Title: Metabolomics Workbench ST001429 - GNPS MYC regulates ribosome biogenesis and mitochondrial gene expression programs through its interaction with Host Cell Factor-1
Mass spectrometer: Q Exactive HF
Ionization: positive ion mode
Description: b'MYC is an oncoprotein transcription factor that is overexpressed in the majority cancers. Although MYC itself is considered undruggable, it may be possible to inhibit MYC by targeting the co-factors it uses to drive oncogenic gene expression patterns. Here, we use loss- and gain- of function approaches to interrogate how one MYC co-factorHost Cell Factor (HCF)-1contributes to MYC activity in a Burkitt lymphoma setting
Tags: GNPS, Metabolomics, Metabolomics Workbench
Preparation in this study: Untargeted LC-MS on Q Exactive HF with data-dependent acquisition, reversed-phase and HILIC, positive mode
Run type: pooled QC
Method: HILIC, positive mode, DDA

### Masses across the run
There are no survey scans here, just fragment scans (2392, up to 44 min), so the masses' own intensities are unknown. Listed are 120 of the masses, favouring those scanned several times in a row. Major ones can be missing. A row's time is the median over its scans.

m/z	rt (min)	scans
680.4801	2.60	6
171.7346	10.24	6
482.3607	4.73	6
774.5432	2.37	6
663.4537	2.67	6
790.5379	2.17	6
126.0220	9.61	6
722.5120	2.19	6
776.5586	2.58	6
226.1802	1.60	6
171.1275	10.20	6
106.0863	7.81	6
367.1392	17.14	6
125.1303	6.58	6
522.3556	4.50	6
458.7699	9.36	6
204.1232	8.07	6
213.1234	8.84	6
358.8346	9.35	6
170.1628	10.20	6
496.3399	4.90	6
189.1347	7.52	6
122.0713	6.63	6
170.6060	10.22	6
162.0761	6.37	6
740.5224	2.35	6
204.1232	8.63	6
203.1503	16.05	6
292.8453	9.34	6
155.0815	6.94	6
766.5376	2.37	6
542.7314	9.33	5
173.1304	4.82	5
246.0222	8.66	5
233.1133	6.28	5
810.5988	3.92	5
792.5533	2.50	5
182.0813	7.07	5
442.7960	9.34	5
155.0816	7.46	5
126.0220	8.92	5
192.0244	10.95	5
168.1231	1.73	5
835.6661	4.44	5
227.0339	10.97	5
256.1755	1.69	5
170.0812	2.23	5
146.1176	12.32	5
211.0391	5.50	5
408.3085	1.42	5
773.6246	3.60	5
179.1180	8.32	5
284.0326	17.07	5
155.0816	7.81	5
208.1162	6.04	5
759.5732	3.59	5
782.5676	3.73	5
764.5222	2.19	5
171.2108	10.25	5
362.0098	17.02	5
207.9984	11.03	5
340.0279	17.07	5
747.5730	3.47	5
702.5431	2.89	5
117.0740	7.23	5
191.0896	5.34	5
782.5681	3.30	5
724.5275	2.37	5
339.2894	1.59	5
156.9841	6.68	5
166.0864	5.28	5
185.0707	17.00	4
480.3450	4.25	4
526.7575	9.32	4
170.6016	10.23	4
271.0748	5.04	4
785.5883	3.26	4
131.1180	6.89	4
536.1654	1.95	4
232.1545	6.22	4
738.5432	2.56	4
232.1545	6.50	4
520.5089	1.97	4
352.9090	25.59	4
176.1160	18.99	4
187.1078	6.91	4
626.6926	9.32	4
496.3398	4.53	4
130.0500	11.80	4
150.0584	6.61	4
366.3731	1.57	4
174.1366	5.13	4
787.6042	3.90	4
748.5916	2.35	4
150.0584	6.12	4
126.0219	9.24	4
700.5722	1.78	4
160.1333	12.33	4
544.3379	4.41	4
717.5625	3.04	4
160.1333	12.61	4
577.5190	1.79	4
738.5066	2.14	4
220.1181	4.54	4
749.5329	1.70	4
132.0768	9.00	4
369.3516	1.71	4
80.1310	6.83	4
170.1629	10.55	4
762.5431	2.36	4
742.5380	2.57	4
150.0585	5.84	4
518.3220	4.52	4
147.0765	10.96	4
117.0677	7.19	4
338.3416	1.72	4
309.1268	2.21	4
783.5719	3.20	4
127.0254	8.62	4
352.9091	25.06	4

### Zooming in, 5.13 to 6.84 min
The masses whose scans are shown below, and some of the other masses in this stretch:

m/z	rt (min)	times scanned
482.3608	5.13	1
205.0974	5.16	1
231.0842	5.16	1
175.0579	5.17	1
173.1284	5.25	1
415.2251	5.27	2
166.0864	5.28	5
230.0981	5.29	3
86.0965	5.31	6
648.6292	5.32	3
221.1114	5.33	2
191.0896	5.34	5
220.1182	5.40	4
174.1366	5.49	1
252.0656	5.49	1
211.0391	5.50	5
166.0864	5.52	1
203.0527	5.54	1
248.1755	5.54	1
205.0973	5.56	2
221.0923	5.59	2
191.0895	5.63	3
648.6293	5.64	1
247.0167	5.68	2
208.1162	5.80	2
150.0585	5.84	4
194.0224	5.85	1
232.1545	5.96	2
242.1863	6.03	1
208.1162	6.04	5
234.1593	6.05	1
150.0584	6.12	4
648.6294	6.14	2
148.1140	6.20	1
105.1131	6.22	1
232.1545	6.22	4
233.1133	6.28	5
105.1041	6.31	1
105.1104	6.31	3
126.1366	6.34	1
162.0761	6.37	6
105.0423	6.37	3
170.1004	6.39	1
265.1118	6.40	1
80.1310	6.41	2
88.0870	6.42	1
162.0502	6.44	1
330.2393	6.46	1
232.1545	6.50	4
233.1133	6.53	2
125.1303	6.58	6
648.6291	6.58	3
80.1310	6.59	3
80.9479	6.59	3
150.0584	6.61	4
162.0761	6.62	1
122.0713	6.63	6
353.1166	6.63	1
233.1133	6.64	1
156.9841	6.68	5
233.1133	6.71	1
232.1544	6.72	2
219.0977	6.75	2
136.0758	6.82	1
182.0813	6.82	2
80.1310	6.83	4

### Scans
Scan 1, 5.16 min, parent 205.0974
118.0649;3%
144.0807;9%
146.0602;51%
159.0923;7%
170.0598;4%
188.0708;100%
C11H12N2O2, seen as [M+H]+. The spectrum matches Tryptophan, [nH]1cc(CC(N)C(=O)O)c2ccccc12 (MSI level 2). The isomer O=C(O)CNCc1c[nH]c2ccccc12 fits about as well.
Peak assignments:
118.0649 C8H8N+ (C3H5NO2 lost)
144.0807 C10H10N+ (CH3NO2 lost)
146.0602 C9H8NO+ (C2H5NO lost)
159.0923 C10H11N2+ (CH2O2 lost)
170.0598 C11H8NO+ (H2O + NH3 lost)
188.0708 C11H10NO2+ (NH3 lost)

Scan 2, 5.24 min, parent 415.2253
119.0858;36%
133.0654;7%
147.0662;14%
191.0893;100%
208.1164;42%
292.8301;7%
Small ions: 147.0662 C7H7N4+, 119.0858 C9H11+.

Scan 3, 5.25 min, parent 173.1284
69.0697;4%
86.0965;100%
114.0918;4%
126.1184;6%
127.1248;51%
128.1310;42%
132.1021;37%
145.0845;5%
The ion is C8H17N2O2+. Confidence 1.00. Class: Carboxylic acids and derivatives.
Peak assignments:
86.0965 C5H12N+ (C3H5NO2 lost)
132.1021 C6H14NO2+ (C2H3N lost)

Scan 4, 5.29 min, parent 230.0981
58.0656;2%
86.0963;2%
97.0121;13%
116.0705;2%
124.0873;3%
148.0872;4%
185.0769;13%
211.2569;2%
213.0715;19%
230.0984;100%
Neutral losses: NH3 to 213.0715, CH3NO to 185.0769. Small ions: 124.0873 C6H10N3+, 116.0705 C5H10NO2+, 86.0963 C5H12N+, 58.0656 C3H8N+.

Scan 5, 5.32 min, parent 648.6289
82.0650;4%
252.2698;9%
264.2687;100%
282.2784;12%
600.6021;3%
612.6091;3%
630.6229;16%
[M+H]+ of Cer 18:1;O2/24:1, C42H81NO3 (rule-based lipid annotation).
Peak assignments:
82.0650 C5H8N+
264.2687 C18H34N+
282.2784 C18H36NO+

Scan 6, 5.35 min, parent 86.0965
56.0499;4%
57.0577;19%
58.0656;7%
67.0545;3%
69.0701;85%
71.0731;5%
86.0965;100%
The ion is C5H12N+. Confidence 1.00.
Peak assignments:
56.0499 C3H6N+ (C2H6 lost)
58.0656 C3H8N+ (C2H4 lost)
69.0701 C5H9+ (NH3 lost)
86.0965 precursor

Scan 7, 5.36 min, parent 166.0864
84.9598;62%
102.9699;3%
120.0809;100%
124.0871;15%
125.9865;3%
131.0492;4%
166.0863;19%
[M+H]+ of C9H11NO2, probably Phenylalanine, NC(Cc1ccccc1)C(=O)O. A better scan would help confirm this. Confidence 0.78.
Peak assignments:
120.0809 C8H10N+ phenylalanine immonium
166.0863 precursor
Chance of each structure for C9H11NO2 [M+H]+:
Phenylalanine, NC(Cc1ccccc1)C(=O)O, p=78%
none of these, p=22%

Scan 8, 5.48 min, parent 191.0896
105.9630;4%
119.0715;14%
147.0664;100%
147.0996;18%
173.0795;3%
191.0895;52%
Reads as siloxane background ion. Confidence 0.95.

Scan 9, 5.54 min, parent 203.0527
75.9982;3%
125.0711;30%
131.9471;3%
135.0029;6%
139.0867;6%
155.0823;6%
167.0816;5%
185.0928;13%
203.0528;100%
No confident match or formula.

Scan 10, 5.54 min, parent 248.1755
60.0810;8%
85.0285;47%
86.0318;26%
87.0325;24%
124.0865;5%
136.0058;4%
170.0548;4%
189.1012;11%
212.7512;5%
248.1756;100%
Neutral losses: C3H9N to 189.1012. Small ions: 124.0865 C6H10N3+, 60.0810 C3H10N+.

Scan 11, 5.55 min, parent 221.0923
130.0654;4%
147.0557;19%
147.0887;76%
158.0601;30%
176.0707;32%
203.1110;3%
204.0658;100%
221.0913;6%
Ion C11H13N2O3+, likely [M+H]+ of C11H12N2O3; structure open. Confidence 0.95.
Peak assignments:
130.0654 C9H8N+ (C2H5NO3 lost)
147.0557 C8H7N2O+ (C3H6O2 lost)
158.0601 C10H8NO+ (CH5NO2 lost)
176.0707 C10H10NO2+ (CH3NO lost)
204.0658 C11H10NO3+ (NH3 lost)
221.0913 precursor
Chance of each structure:
5-hydroxy-l-tryptophan, NC(Cc1c[nH]c2ccc(O)cc12)C(=O)O as [M+H]+, p=10%
Indole-3-pyrubate, O=C(O)C(=O)Cc1c[nH]c2ccccc12 as [M+NH4]+, p=8%
Oxindolylalanine, NC(CC1C(=O)Nc2ccccc21)C(=O)O as [M+H]+, p=5%
none of these, p=77%

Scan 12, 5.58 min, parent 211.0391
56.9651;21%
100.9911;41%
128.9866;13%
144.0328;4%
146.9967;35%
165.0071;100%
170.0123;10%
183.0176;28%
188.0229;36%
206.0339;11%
Likely calcium adduct ion: CaC7H11N2O3+. Confidence 0.68.

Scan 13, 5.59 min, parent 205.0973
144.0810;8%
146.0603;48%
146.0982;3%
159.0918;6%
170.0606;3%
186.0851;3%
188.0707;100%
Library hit: Tryptophan; C11H12N2O2; [M+H]+; NC(Cc1c[nH]c2ccccc12)C(=O)O. Could also be O=C(O)CNCc1c[nH]c2ccccc12.
Peak assignments:
144.0810 C10H10N+ (CH3NO2 lost)
146.0603 C9H8NO+ (C2H5NO lost)
159.0918 C10H11N2+ (CH2O2 lost)
170.0606 C11H8NO+ (H2O + NH3 lost)
188.0707 C11H10NO2+ (NH3 lost)

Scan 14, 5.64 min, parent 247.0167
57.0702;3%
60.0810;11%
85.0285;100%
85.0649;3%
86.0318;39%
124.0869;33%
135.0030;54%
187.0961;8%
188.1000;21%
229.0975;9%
Unassigned.

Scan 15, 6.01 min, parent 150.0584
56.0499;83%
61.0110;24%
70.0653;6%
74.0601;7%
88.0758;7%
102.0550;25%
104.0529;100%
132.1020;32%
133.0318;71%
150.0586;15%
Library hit: Methionine; C5H11NO2S; [M+H]+; CSCCC(N)C(=O)O.
Peak assignments:
56.0499 C3H6N+ (C2H6O2S lost)
61.0110 C2H5S+ (C3H7NO2 lost)
74.0601 C3H8NO+ (C2H4OS lost)
102.0550 C4H8NO2+ (CH4S lost)
104.0529 C4H10NS+ (CH2O2 lost)
133.0318 C5H9O2S+ (NH3 lost)
150.0586 precursor

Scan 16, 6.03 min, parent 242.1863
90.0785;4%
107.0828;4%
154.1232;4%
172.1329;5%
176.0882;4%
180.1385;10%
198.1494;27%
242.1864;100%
Formula candidates: C12H24N3O2+ 0.72. If C12H24N3O2+: fragments: 198.1494 C11H20NO2+, 180.1385 C11H18NO+, 172.1329 C9H18NO2+, 154.1232 C9H16NO+.

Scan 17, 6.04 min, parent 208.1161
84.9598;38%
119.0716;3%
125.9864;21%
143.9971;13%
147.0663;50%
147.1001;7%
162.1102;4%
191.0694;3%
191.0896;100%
Neutral losses: NH3 to 191.0896.

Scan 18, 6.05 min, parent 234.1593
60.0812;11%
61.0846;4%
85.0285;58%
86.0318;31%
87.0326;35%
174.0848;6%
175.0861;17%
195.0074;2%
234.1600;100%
Neutral losses: C3H9N to 175.0861. Small ions: 60.0812 C3H10N+.

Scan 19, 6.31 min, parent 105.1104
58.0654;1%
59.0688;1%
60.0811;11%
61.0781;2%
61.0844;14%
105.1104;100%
Unassigned.

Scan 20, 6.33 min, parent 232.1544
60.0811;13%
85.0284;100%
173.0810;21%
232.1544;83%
Lipid CAR 4:0 (C11H22NO4, [M]+), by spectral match.
Peak assignments:
60.0811 C3H10N+ (C8H12O4 lost)
85.0284 C4H5O2+ (C7H17NO2 lost)
173.0810 C8H13O4+ (C3H9N lost)
232.1544 precursor

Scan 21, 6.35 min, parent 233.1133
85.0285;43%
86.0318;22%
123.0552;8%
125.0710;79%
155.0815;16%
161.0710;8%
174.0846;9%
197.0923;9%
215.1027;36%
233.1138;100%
Ion C9H17N2O5+, likely [M+H]+ of C9H16N2O5; structure open. Confidence 0.97.
Peak assignments:
85.0285 C4H5O2+ (C5H12N2O3 lost)
123.0552 C6H7N2O+
125.0710 C6H9N2O+ (C3H8O4 lost)
155.0815 C7H11N2O2+ (C2H6O3 lost)
161.0710 C9H9N2O+
197.0923 C9H13N2O3+ (2 H2O lost)
215.1027 C9H15N2O4+ (H2O lost)
233.1138 precursor
Chance of each structure for C9H16N2O5 [M+H]+:
CC(O)c1ncc(C(O)C(O)C(O)CO)[nH]1, p=14%
Cc1ncc(C(O)C(O)C(O)C(O)CO)[nH]1 (in silico), p=7%
OCC(O)C(O)C(O)C(O)Cc1cnc[nH]1 (in silico), p=7%
none of these, p=72%

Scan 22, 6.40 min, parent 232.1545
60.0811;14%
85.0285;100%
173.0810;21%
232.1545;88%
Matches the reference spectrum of CAR 4:0: C11H22NO4, ion [M]+.
Peak assignments:
60.0811 C3H10N+ (C8H12O4 lost)
85.0285 C4H5O2+ (C7H17NO2 lost)
173.0810 C8H13O4+ (C3H9N lost)
232.1545 precursor

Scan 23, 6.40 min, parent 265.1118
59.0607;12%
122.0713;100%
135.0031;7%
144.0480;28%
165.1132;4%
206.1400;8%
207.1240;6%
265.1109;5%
The ion is C12H17N4OS+. Confidence 1.00.
Peak assignments:
59.0607 C2H7N2+
122.0713 C6H8N3+ (C6H9NOS lost)
144.0480 C6H10NOS+ (C6H7N3 lost)
165.1132 C8H13N4+ (C4H4OS lost)
207.1240 C10H15N4O+ (C2H2S lost)
265.1109 precursor

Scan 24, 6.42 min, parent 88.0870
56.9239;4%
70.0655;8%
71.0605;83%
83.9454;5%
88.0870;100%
Ion C3H10N3+, likely [M+H]+ of C3H9N3; structure open. Confidence 0.93.
Peak assignments:
71.0605 C3H7N2+ (NH3 lost)
88.0870 precursor

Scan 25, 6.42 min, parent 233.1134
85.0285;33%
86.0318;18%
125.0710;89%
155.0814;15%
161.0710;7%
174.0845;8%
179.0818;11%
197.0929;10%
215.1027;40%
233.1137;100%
Ion C9H17N2O5+, likely [M+H]+ of C9H16N2O5; structure open. Confidence 0.97. Class: Azoles.
Peak assignments:
85.0285 C4H5O2+ (C5H12N2O3 lost)
125.0710 C6H9N2O+ (C3H8O4 lost)
155.0814 C7H11N2O2+ (C2H6O3 lost)
161.0710 C9H9N2O+
179.0818 C9H11N2O2+ (3 H2O lost)
197.0929 C9H13N2O3+ (2 H2O lost)
215.1027 C9H15N2O4+ (H2O lost)
233.1137 precursor
Chance of each structure for C9H16N2O5 [M+H]+:
CC(O)c1ncc(C(O)C(O)C(O)CO)[nH]1, p=14%
Cc1ncc(C(O)C(O)C(O)C(O)CO)[nH]1 (in silico), p=7%
OCC(O)C(O)C(O)C(O)Cc1cnc[nH]1 (in silico), p=7%
none of these, p=72%

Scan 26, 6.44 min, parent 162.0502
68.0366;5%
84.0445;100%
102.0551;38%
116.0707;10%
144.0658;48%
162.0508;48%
Small ions: 84.0445 C4H6NO+. Possible markers: 84.0445 (glutamate or glutamine fragment).

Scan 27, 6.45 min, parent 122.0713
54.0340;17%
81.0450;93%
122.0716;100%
The ion is C6H8N3+. Confidence 1.00.
Peak assignments:
54.0340 C3H4N+ (C3H4N2 lost)
81.0450 C4H5N2+ (C2H3N lost)
122.0716 precursor

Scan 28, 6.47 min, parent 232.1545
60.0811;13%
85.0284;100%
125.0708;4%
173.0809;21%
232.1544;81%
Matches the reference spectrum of CAR 4:0: C11H22NO4, ion [M]+.
Peak assignments:
60.0811 C3H10N+ (C8H12O4 lost)
85.0284 C4H5O2+ (C7H17NO2 lost)
173.0809 C8H13O4+ (C3H9N lost)
232.1544 precursor

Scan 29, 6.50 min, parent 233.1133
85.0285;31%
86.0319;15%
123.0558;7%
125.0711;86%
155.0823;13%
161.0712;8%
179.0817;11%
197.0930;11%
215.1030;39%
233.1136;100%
Ion C9H17N2O5+, likely [M+H]+ of C9H16N2O5; structure open. Confidence 0.97. Class: Azoles.
Peak assignments:
85.0285 C4H5O2+ (C5H12N2O3 lost)
123.0558 C6H7N2O+
125.0711 C6H9N2O+ (C3H8O4 lost)
155.0823 C7H11N2O2+ (C2H6O3 lost)
161.0712 C9H9N2O+
179.0817 C9H11N2O2+ (3 H2O lost)
197.0930 C9H13N2O3+ (2 H2O lost)
215.1030 C9H15N2O4+ (H2O lost)
233.1136 precursor
Chance of each structure for C9H16N2O5 [M+H]+:
CC(O)c1ncc(C(O)C(O)C(O)CO)[nH]1, p=14%
Cc1ncc(C(O)C(O)C(O)C(O)CO)[nH]1 (in silico), p=7%
OCC(O)C(O)C(O)C(O)Cc1cnc[nH]1 (in silico), p=7%
none of these, p=72%

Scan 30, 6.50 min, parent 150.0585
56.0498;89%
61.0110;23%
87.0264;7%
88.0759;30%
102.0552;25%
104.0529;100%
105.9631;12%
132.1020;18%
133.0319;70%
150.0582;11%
[M+H]+ of Methionine (C5H11NO2S); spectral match. CSCCC(N)C(=O)O.
Peak assignments:
56.0498 C3H6N+ (C2H6O2S lost)
61.0110 C2H5S+ (C3H7NO2 lost)
87.0264 C4H7S+ (CH5NO2 lost)
102.0552 C4H8NO2+ (CH4S lost)
104.0529 C4H10NS+ (CH2O2 lost)
133.0319 C5H9O2S+ (NH3 lost)
150.0582 precursor

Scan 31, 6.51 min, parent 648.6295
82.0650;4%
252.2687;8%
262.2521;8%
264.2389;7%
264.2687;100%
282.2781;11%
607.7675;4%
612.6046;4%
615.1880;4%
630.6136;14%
ceramide; Cer 18:1;O2/24:1; C42H81NO3; [M+H]+.
Peak assignments:
82.0650 C5H8N+
252.2687 C17H34N+
262.2521 C18H32N+
264.2687 C18H34N+

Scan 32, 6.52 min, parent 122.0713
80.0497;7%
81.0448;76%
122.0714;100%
The ion is C6H8N3+. Confidence 1.00.
Peak assignments:
80.0497 C5H6N+ (CH2N2 lost)
81.0448 C4H5N2+ (C2H3N lost)
122.0714 precursor

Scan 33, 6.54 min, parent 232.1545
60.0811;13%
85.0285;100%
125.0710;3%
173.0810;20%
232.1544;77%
C11H22NO4, seen as [M]+: CAR 4:0.
Peak assignments:
60.0811 C3H10N+ (C8H12O4 lost)
85.0285 C4H5O2+ (C7H17NO2 lost)
173.0810 C8H13O4+ (C3H9N lost)
232.1544 precursor

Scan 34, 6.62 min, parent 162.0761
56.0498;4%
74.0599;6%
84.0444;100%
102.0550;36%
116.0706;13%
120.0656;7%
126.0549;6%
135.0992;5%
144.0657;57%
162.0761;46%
Tentatively methyl glutamate, COC(=O)C(N)CCC(=O)O (C6H11NO4, [M+H]+). Confidence 0.60. Class: Carboxylic acids and derivatives.
Peak assignments:
56.0498 C3H6N+ (C3H6O4 lost)
74.0599 C3H8NO+ (C3H4O3 lost)
84.0444 C4H6NO+ (C2H6O3 lost)
102.0550 C4H8NO2+ (C2H4O2 lost)
116.0706 C5H10NO2+ (CH2O2 lost)
120.0656 C4H10NO3+ (C2H2O lost)
126.0549 C6H8NO2+ (2 H2O lost)
144.0657 C6H10NO3+ (H2O lost)
162.0761 precursor
Chance of each structure for C6H11NO4 [M+H]+:
methyl glutamate, COC(=O)C(N)CCC(=O)O, p=60%
none of these, p=40%

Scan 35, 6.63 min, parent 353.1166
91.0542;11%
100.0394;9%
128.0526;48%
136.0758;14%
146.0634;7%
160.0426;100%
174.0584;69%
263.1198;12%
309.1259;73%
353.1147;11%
Tentatively Benzylpenicilloic acid, CC1(C)SC(C(NC(=O)Cc2ccccc2)C(=O)O)NC1C(=O)O (C16H20N2O5S, [M+H]+). Confidence 0.69.
Peak assignments:
91.0542 C7H7+
100.0394 C4H6NO2+
128.0526 C6H10NS+
136.0758 C8H10NO+
146.0634 C6H12NOS+
160.0426 C6H10NO2S+ (C10H11NO3 lost)
174.0584 C7H12NO2S+ (C9H9NO3 lost)
353.1147 precursor
Chance of each structure for C16H20N2O5S [M+H]+:
Benzylpenicilloic acid, CC1(C)SC(C(NC(=O)Cc2ccccc2)C(=O)O)NC1C(=O)O, p=69%
CC1(C)C(C(=O)O)N2C(=O)C(NC(=O)Cc3ccccc3)C2[SH]1O, p=7%
none of these, p=24%

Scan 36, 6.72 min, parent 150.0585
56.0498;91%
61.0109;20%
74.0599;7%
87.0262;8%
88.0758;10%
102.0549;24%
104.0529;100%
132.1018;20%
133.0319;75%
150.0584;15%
Level 2: Methionine | C5H11NO2S | [M+H]+ | CSCCC(N)C(=O)O.
Peak assignments:
56.0498 C3H6N+ (C2H6O2S lost)
61.0109 C2H5S+ (C3H7NO2 lost)
74.0599 C3H8NO+ (C2H4OS lost)
87.0262 C4H7S+ (CH5NO2 lost)
102.0549 C4H8NO2+ (CH4S lost)
104.0529 C4H10NS+ (CH2O2 lost)
133.0319 C5H9O2S+ (NH3 lost)
150.0584 precursor

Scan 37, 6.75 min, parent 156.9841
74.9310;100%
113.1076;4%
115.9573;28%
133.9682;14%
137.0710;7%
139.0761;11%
Reads as inorganic or metal-containing ion. Confidence 0.80.

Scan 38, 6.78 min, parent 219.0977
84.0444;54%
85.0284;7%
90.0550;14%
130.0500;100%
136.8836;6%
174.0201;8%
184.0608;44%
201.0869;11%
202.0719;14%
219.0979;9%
Ion C8H15N2O5+, likely [M+H]+ of C8H14N2O5; structure open. Confidence 0.97.
Peak assignments:
84.0444 C4H6NO+ (C4H9NO4 lost)
85.0284 C4H5O2+ (C4H10N2O3 lost)
90.0550 C3H8NO2+ (C5H7NO3 lost)
130.0500 C5H8NO3+ (C3H7NO2 lost)
184.0608 C8H10NO4+ (H2O + NH3 lost)
201.0869 C8H13N2O4+ (H2O lost)
202.0719 C8H12NO5+ (NH3 lost)
219.0979 precursor
Chance of each structure for C8H14N2O5 [M+H]+:
N-lactoylglutamine, CC(O)C(=O)NC(CCC(N)=O)C(=O)O, p=49%
none of these, p=51%

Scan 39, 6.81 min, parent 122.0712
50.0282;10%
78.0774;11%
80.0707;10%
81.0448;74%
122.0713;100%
The ion is C6H8N3+. Confidence 1.00.
Peak assignments:
81.0448 C4H5N2+ (C2H3N lost)
122.0713 precursor

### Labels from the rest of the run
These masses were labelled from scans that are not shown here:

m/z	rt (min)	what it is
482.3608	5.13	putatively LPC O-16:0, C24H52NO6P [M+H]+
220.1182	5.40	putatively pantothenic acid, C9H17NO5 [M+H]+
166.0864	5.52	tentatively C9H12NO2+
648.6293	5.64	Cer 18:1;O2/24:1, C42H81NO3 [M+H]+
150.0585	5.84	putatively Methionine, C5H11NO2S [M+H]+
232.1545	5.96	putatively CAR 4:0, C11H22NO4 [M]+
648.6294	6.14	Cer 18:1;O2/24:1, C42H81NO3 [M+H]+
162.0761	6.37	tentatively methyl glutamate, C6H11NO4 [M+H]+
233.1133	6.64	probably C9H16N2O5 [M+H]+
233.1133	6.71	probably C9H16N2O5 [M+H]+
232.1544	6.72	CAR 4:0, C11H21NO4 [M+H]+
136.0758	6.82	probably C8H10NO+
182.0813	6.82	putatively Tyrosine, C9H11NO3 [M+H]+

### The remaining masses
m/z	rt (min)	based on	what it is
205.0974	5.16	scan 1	putatively Tryptophan or an isomer, C11H12N2O2 [M+H]+
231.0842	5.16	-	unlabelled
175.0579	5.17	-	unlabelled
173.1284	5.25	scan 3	C8H17N2O2+
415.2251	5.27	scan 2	unlabelled
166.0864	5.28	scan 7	likely Phenylalanine, C9H11NO2 [M+H]+
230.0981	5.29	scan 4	unlabelled
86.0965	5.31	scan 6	C5H12N+
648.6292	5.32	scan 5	Cer 18:1;O2/24:1, C42H81NO3 [M+H]+
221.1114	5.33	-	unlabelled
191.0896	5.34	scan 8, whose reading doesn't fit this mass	unlabelled
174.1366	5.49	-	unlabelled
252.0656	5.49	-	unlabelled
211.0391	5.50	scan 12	probably a calcium adduct ion
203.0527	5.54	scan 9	unlabelled
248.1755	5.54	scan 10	unlabelled
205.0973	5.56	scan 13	putatively Tryptophan or an isomer, C11H12N2O2 [M+H]+
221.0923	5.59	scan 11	probably C11H12N2O3 [M+H]+
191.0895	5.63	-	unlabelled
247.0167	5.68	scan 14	unlabelled
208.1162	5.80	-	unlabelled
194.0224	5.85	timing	probably [M+2Na-H]+ of the molecule that gives 150.0585 (putatively Methionine)
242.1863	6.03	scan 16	unlabelled
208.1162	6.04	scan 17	unlabelled
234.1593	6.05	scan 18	unlabelled
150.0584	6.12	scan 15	putatively Methionine, C5H11NO2S [M+H]+
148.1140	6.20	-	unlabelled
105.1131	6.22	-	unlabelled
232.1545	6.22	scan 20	putatively CAR 4:0, C11H22NO4 [M]+
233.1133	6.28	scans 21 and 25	probably C9H16N2O5 [M+H]+
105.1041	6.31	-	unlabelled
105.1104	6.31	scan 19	unlabelled
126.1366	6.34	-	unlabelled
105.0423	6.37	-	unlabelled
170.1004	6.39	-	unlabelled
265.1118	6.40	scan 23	C12H17N4OS+
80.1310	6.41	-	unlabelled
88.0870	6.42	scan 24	probably C3H9N3 [M+H]+
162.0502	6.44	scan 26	unlabelled
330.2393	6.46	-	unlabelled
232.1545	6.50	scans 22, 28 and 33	putatively CAR 4:0, C11H22NO4 [M]+
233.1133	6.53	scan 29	probably C9H16N2O5 [M+H]+
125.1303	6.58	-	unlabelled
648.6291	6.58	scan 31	Cer 18:1;O2/24:1, C42H81NO3 [M+H]+
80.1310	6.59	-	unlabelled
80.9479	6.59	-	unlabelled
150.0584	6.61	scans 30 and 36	putatively Methionine, C5H11NO2S [M+H]+
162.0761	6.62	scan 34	tentatively methyl glutamate, C6H11NO4 [M+H]+
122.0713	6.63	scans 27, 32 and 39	C6H8N3+
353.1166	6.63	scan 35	tentatively Benzylpenicilloic acid, C16H20N2O5S [M+H]+
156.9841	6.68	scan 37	probably an inorganic or metal-containing ion
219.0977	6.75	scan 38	probably C8H14N2O5 [M+H]+
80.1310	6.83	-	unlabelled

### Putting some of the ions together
- At 5.84 min, 2 masses probably come from one molecule, putatively Methionine (C5H11NO2S): 150.0585 [M+H]+ and 194.0224 [M+2Na-H]+.